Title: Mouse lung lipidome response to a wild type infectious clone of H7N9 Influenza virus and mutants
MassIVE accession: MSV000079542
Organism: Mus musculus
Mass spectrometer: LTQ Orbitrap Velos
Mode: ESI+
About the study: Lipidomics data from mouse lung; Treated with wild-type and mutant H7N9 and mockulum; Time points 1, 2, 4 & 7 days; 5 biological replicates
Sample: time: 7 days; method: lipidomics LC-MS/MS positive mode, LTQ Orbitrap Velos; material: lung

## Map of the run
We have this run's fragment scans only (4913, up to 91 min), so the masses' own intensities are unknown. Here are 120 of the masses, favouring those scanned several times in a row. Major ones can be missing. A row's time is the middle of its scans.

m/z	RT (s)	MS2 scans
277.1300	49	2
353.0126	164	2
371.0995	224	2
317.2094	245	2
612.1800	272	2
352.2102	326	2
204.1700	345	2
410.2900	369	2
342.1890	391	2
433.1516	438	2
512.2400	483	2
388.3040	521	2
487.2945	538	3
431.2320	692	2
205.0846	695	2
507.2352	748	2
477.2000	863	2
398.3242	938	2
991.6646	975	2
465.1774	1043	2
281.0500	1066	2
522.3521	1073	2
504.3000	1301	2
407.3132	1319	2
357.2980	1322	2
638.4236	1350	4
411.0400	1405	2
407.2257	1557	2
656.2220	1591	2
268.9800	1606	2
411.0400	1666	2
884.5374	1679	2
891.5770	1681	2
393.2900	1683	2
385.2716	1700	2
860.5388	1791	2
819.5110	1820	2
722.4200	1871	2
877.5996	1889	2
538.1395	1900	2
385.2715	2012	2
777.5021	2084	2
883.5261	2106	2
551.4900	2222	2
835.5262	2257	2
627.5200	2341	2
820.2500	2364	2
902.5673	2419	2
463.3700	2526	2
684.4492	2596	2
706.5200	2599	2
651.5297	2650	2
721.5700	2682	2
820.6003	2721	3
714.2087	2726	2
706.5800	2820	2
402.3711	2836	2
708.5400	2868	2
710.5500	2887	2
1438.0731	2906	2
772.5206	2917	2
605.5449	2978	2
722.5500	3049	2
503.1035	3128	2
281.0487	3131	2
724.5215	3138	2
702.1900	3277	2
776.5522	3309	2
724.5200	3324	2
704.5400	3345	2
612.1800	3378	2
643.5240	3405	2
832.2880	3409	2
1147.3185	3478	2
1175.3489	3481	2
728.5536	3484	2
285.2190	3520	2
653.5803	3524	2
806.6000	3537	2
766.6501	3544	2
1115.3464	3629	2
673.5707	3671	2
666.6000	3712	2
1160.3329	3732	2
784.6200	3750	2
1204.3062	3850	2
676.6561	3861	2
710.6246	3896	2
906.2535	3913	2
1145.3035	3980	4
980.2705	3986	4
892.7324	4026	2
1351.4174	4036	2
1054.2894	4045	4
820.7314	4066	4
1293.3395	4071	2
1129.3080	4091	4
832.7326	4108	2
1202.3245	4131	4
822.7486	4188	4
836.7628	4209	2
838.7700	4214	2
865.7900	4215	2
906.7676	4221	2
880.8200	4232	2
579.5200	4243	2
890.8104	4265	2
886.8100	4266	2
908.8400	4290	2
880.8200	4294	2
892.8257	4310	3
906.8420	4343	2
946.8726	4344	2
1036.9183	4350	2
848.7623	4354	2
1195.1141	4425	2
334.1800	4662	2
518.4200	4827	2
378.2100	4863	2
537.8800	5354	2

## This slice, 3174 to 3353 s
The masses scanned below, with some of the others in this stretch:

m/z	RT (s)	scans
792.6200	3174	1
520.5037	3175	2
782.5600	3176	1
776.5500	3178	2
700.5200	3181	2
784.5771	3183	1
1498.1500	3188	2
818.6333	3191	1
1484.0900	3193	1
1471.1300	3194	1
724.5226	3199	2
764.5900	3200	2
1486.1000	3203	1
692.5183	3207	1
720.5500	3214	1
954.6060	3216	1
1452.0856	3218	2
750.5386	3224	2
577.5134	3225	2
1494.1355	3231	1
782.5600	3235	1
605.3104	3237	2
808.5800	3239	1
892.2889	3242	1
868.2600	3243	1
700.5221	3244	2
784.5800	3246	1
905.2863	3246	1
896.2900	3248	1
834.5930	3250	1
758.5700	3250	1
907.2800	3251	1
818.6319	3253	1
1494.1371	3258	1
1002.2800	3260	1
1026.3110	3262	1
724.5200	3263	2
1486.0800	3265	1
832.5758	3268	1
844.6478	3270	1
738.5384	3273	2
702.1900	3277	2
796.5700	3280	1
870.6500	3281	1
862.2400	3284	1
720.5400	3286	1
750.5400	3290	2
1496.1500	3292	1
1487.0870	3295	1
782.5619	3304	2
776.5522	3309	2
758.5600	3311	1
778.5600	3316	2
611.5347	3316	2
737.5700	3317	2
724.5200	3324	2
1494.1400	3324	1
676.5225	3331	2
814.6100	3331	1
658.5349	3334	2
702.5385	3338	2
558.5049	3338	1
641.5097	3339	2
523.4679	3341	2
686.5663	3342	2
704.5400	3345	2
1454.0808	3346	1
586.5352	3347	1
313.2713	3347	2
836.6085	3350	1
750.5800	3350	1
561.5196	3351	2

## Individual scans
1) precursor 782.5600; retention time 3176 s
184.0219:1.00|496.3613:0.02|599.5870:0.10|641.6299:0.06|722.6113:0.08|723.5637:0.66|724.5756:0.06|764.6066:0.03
Tentative composition C44H81NO8P+. This scan alone may not settle the call.

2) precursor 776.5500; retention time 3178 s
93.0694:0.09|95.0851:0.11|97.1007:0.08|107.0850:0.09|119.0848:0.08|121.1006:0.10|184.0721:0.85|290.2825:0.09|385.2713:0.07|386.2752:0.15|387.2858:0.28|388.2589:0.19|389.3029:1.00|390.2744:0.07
Tentative composition C45H79NO7P+. This scan alone may not settle the call.
Peaks:
390.2744 = C20H41NO4P+
389.3029 = C25H41O3+
388.2589 = C20H39NO4P+
387.2858 = C25H39O3+
290.2825 = C20H36N+
184.0721 = C5H15NO4P+
121.1006 = C9H13+
119.0848 = C9H11+
107.0850 = C8H11+
97.1007 = C7H13+
95.0851 = C7H11+
93.0694 = C7H9+

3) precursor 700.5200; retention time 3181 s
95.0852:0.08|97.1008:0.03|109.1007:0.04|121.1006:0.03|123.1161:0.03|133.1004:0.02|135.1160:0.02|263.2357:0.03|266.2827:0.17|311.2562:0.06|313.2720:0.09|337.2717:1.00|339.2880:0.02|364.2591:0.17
Composition C39H75NO7P+; not identified further. Likely class: Glycerophospholipids.
Peaks:
364.2591 = C18H39NO4P+
337.2717 = C21H37O3+
313.2720 = C19H37O3+
311.2562 = C19H35O3+
266.2827 = C18H36N+
109.1007 = C8H13+
95.0852 = C7H11+

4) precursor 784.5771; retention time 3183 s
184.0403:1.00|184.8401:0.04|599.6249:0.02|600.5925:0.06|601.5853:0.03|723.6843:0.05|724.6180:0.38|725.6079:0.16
Tentative composition C44H83NO8P+. This scan alone may not settle the call.

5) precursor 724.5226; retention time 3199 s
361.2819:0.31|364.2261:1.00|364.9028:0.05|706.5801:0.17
Probably PE 36:3, C41H76NO8P, as [M+H-H2O]+.
Peaks:
364.2261 = C24H30NO2+

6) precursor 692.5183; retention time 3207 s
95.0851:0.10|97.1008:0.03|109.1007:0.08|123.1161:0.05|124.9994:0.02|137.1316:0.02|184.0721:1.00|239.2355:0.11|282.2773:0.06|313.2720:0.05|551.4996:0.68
Composition C37H75NO8P+; not identified further. Likely class: Glycerophospholipids.
Peaks:
551.4996 = C35H67O4+
313.2720 = C19H37O3+
282.2773 = C18H36NO+
239.2355 = C16H31O+
184.0721 = C5H15NO4P+
123.1161 = C9H15+
109.1007 = C8H13+
95.0851 = C7H11+

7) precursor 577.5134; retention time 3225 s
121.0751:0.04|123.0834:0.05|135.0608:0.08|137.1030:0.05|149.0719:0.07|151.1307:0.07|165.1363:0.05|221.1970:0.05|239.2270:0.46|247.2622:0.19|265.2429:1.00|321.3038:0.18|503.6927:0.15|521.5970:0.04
Composition C37H69O4+; not identified further. This scan alone may not settle the call.

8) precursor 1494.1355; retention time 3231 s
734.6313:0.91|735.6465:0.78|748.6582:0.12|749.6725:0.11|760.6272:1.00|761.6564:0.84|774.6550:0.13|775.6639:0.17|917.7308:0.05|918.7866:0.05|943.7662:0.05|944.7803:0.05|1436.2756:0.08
Tentative composition C80H164N2NaO16P2+. This ion alone may not settle the call. Some main peaks are unassigned, so the spectrum may be mixed.

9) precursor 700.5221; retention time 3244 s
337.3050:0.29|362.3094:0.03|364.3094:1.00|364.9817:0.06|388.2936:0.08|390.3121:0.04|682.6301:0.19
Composition C39H75NO7P+; not identified further. Likely class: Glycerophospholipids. This scan alone may not settle the call.
Peaks:
388.2936 = C21H43NO3P+

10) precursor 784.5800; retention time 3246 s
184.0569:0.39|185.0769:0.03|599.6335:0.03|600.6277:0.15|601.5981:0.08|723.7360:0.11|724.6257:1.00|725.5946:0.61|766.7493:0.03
Tentative composition C44H83NO8P+.

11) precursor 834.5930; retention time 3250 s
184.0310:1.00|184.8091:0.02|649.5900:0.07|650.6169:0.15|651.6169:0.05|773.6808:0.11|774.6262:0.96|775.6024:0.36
Probably PC 40:6, C48H84NO8P, as [M+H]+.

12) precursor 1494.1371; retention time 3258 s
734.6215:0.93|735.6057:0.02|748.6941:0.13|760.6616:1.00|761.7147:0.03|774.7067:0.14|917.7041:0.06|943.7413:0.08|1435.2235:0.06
Tentative composition C80H164N2NaO16P2+. This ion alone may not settle the call. Some main peaks are unassigned, so the spectrum may be mixed.

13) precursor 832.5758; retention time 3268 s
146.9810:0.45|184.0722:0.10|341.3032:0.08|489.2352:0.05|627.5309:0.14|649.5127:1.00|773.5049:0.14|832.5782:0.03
A weak lead: PC 38:4, C46H84NO8P, [M+Na]+.
Peaks:
832.5782 = C46H84NNaO8P+ precursor
773.5049 = C43H75NaO8P+
489.2352 = C25H39NaO6P+
341.3032 = C21H41O3+
146.9810 = C2H5NaO4P+

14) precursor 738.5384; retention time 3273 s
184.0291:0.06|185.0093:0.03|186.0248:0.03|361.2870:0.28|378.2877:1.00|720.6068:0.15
Tentative composition C42H77NO7P+. Likely class: Glycerophospholipids. This scan alone may not settle the call.
Peaks:
361.2870 = C27H37+

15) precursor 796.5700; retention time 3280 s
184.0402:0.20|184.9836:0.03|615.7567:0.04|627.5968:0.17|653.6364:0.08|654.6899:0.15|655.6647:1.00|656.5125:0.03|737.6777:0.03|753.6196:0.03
Tentative composition C45H81NO8P+. What was isolated is the M+2 isotope of that ion.

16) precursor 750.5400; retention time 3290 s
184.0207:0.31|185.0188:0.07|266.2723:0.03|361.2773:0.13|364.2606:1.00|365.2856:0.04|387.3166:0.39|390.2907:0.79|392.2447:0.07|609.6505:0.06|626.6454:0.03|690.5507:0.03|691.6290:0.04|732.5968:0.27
Tentative composition C43H77NO7P+.

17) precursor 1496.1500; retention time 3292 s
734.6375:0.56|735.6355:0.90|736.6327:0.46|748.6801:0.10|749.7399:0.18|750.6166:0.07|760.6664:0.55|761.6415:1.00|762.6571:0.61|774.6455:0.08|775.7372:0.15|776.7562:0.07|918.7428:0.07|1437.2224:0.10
Tentative composition C82H165N2O16P2+. This ion alone may not settle the call. Some main peaks are unassigned, so the spectrum may be mixed.

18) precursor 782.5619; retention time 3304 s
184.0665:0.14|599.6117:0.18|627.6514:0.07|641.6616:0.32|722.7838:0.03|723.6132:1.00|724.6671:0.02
Composition C42H82NNaO8P+; not identified further. This scan alone may not settle the call. Some main peaks are unassigned, so the spectrum may be mixed.

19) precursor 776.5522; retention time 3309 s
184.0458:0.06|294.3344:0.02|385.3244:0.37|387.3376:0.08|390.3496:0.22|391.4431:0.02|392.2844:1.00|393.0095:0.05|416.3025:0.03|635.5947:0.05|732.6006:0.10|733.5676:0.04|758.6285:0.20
Tentative composition C45H79NO7P+. This scan alone may not settle the call.

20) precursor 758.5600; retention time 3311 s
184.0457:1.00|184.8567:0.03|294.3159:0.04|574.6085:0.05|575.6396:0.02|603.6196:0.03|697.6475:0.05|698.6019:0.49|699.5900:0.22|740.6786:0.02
Tentative composition C40H82NNaO8P+. This ion alone may not settle the call.

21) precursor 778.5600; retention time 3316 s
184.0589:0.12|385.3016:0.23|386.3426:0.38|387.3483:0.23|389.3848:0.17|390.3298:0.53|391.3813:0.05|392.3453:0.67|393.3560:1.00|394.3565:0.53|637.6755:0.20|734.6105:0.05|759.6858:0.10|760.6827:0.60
Tentative composition C45H79NO7P+. What was isolated is the M+2 isotope of that ion.

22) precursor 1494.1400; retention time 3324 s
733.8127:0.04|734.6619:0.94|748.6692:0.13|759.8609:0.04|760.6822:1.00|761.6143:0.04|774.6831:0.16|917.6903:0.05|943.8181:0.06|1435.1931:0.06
Tentative composition C80H164N2NaO16P2+. This ion alone may not settle the call. Some main peaks are unassigned, so the spectrum may be mixed.

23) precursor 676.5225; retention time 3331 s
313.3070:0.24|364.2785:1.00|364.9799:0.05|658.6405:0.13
Tentative composition C37H75NO7P+.

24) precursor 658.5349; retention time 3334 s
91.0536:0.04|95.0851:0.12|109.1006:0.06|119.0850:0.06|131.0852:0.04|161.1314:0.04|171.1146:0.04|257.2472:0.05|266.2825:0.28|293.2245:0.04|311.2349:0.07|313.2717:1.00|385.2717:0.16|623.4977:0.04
Composition C41H72NO5+; not identified further. Likely class: Glycerolipids.
Peaks:
385.2717 = C25H37O3+
313.2717 = C19H37O3+
311.2349 = C22H31O+
293.2245 = C22H29+
266.2825 = C18H36N+
257.2472 = C16H33O2+
131.0852 = C10H11+
119.0850 = C9H11+
109.1006 = C8H13+
95.0851 = C7H11+
91.0536 = C7H7+

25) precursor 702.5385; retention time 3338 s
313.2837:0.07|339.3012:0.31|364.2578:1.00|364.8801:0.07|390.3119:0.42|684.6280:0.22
Likely formula C39H76NO7P ([M+H]+, ion C39H77NO7P+). Likely class: Glycerophospholipids.
Peaks:
390.3119 = C21H45NO3P+
364.2578 = C18H39NO4P+
339.3012 = C25H39+

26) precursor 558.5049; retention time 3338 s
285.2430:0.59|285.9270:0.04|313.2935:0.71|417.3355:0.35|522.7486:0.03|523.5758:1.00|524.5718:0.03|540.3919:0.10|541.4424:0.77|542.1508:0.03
Tentative composition C33H68NO5+. Some main peaks are unassigned, so the spectrum may be mixed.

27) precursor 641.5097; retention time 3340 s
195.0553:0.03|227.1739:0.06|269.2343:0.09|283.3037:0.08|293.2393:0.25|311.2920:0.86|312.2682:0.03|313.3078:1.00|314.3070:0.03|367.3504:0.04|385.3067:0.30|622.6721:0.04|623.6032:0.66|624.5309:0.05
Tentative composition C41H69O5+.
Peaks:
385.3067 = C26H41O2+
313.3078 = C20H41O2+
311.2920 = C20H39O2+

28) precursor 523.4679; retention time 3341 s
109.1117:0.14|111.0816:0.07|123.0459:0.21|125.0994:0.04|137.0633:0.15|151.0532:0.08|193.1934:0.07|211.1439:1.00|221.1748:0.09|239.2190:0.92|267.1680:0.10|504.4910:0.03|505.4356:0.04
Composition C33H63O4+; not identified further. This scan alone may not settle the call.

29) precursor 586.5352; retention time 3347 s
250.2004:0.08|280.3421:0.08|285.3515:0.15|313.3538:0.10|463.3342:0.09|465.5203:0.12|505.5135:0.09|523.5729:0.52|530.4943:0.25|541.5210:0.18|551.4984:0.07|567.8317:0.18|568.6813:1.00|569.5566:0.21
Tentative composition C35H72NO5+.

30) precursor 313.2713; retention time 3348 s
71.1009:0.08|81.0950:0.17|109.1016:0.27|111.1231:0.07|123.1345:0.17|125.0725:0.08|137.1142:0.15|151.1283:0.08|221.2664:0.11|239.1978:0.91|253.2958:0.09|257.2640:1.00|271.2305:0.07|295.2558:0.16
Composition C19H37O3+; not identified further. This scan alone may not settle the call. Some main peaks are unassigned, so the spectrum may be mixed.

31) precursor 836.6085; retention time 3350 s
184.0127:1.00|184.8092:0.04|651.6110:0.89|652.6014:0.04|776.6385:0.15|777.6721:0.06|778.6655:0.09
Tentative composition C44H86NO13+. This scan alone may not settle the call. Some main peaks are unassigned, so the spectrum may be mixed.

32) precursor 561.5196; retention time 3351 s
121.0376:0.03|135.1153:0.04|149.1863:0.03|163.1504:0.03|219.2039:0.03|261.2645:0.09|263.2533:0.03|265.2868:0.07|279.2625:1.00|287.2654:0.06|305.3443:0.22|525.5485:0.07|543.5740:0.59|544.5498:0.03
Tentative composition C37H69O3+. This scan alone may not settle the call. Some main peaks are unassigned, so the spectrum may be mixed.

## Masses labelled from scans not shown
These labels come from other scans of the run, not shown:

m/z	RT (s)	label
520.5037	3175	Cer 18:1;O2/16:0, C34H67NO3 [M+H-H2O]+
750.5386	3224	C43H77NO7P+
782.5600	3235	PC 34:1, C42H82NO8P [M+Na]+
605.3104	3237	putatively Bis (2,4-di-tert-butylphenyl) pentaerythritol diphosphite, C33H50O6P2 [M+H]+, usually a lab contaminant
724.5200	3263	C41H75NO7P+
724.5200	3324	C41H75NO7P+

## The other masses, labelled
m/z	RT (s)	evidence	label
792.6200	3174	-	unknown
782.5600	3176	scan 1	tentatively C44H81NO8P+
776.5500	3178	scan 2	tentatively C45H79NO7P+
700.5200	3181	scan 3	C39H75NO7P+
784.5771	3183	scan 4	tentatively C44H83NO8P+
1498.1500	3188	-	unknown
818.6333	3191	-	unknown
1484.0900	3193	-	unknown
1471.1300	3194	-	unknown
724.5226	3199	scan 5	likely PE 36:3, C41H76NO8P [M+H-H2O]+
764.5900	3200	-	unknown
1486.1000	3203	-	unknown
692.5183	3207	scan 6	C37H75NO8P+
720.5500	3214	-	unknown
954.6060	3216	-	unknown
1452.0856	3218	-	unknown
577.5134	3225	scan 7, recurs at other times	probably C37H69O4+ (perhaps background, or a peak's tail)
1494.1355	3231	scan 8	tentatively C80H164N2NaO16P2+ (the spectrum may be mixed)
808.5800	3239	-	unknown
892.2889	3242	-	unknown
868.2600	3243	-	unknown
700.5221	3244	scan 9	probably C39H75NO7P+
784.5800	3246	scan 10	tentatively C44H83NO8P+
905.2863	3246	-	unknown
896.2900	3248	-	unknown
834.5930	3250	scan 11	likely PC 40:6, C48H84NO8P [M+H]+
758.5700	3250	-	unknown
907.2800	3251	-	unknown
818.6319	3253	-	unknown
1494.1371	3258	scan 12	tentatively C80H164N2NaO16P2+ (the spectrum may be mixed)
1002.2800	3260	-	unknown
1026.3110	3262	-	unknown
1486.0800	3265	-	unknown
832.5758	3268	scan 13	tentatively PC 38:4, C46H84NO8P [M+Na]+
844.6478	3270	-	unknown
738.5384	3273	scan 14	tentatively C42H77NO7P+
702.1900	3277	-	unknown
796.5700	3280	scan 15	perhaps an isotope peak of C45H81NO8P+
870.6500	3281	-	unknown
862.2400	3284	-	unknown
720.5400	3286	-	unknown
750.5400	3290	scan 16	tentatively C43H77NO7P+
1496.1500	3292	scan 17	tentatively C82H165N2O16P2+ (the spectrum may be mixed)
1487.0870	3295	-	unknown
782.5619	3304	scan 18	probably C42H82NNaO8P+ (the spectrum may be mixed)
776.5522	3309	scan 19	tentatively C45H79NO7P+
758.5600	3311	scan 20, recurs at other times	tentatively C40H82NNaO8P+ (perhaps background, or a peak's tail)
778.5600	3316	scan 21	perhaps an isotope peak of C45H79NO7P+
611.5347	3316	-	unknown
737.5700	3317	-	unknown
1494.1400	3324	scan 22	tentatively C80H164N2NaO16P2+ (the spectrum may be mixed)
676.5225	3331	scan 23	tentatively C37H75NO7P+
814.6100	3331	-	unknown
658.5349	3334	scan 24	C41H72NO5+
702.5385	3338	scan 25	probably C39H76NO7P [M+H]+
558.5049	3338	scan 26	tentatively C33H68NO5+ (the spectrum may be mixed)
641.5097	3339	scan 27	tentatively C41H69O5+
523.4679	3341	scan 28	probably C33H63O4+
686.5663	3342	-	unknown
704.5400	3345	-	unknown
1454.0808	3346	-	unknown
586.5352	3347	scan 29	tentatively C35H72NO5+
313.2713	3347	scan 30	probably C19H37O3+ (the spectrum may be mixed)
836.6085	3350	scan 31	tentatively C44H86NO13+ (the spectrum may be mixed)
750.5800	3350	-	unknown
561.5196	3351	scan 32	tentatively C37H69O3+ (the spectrum may be mixed)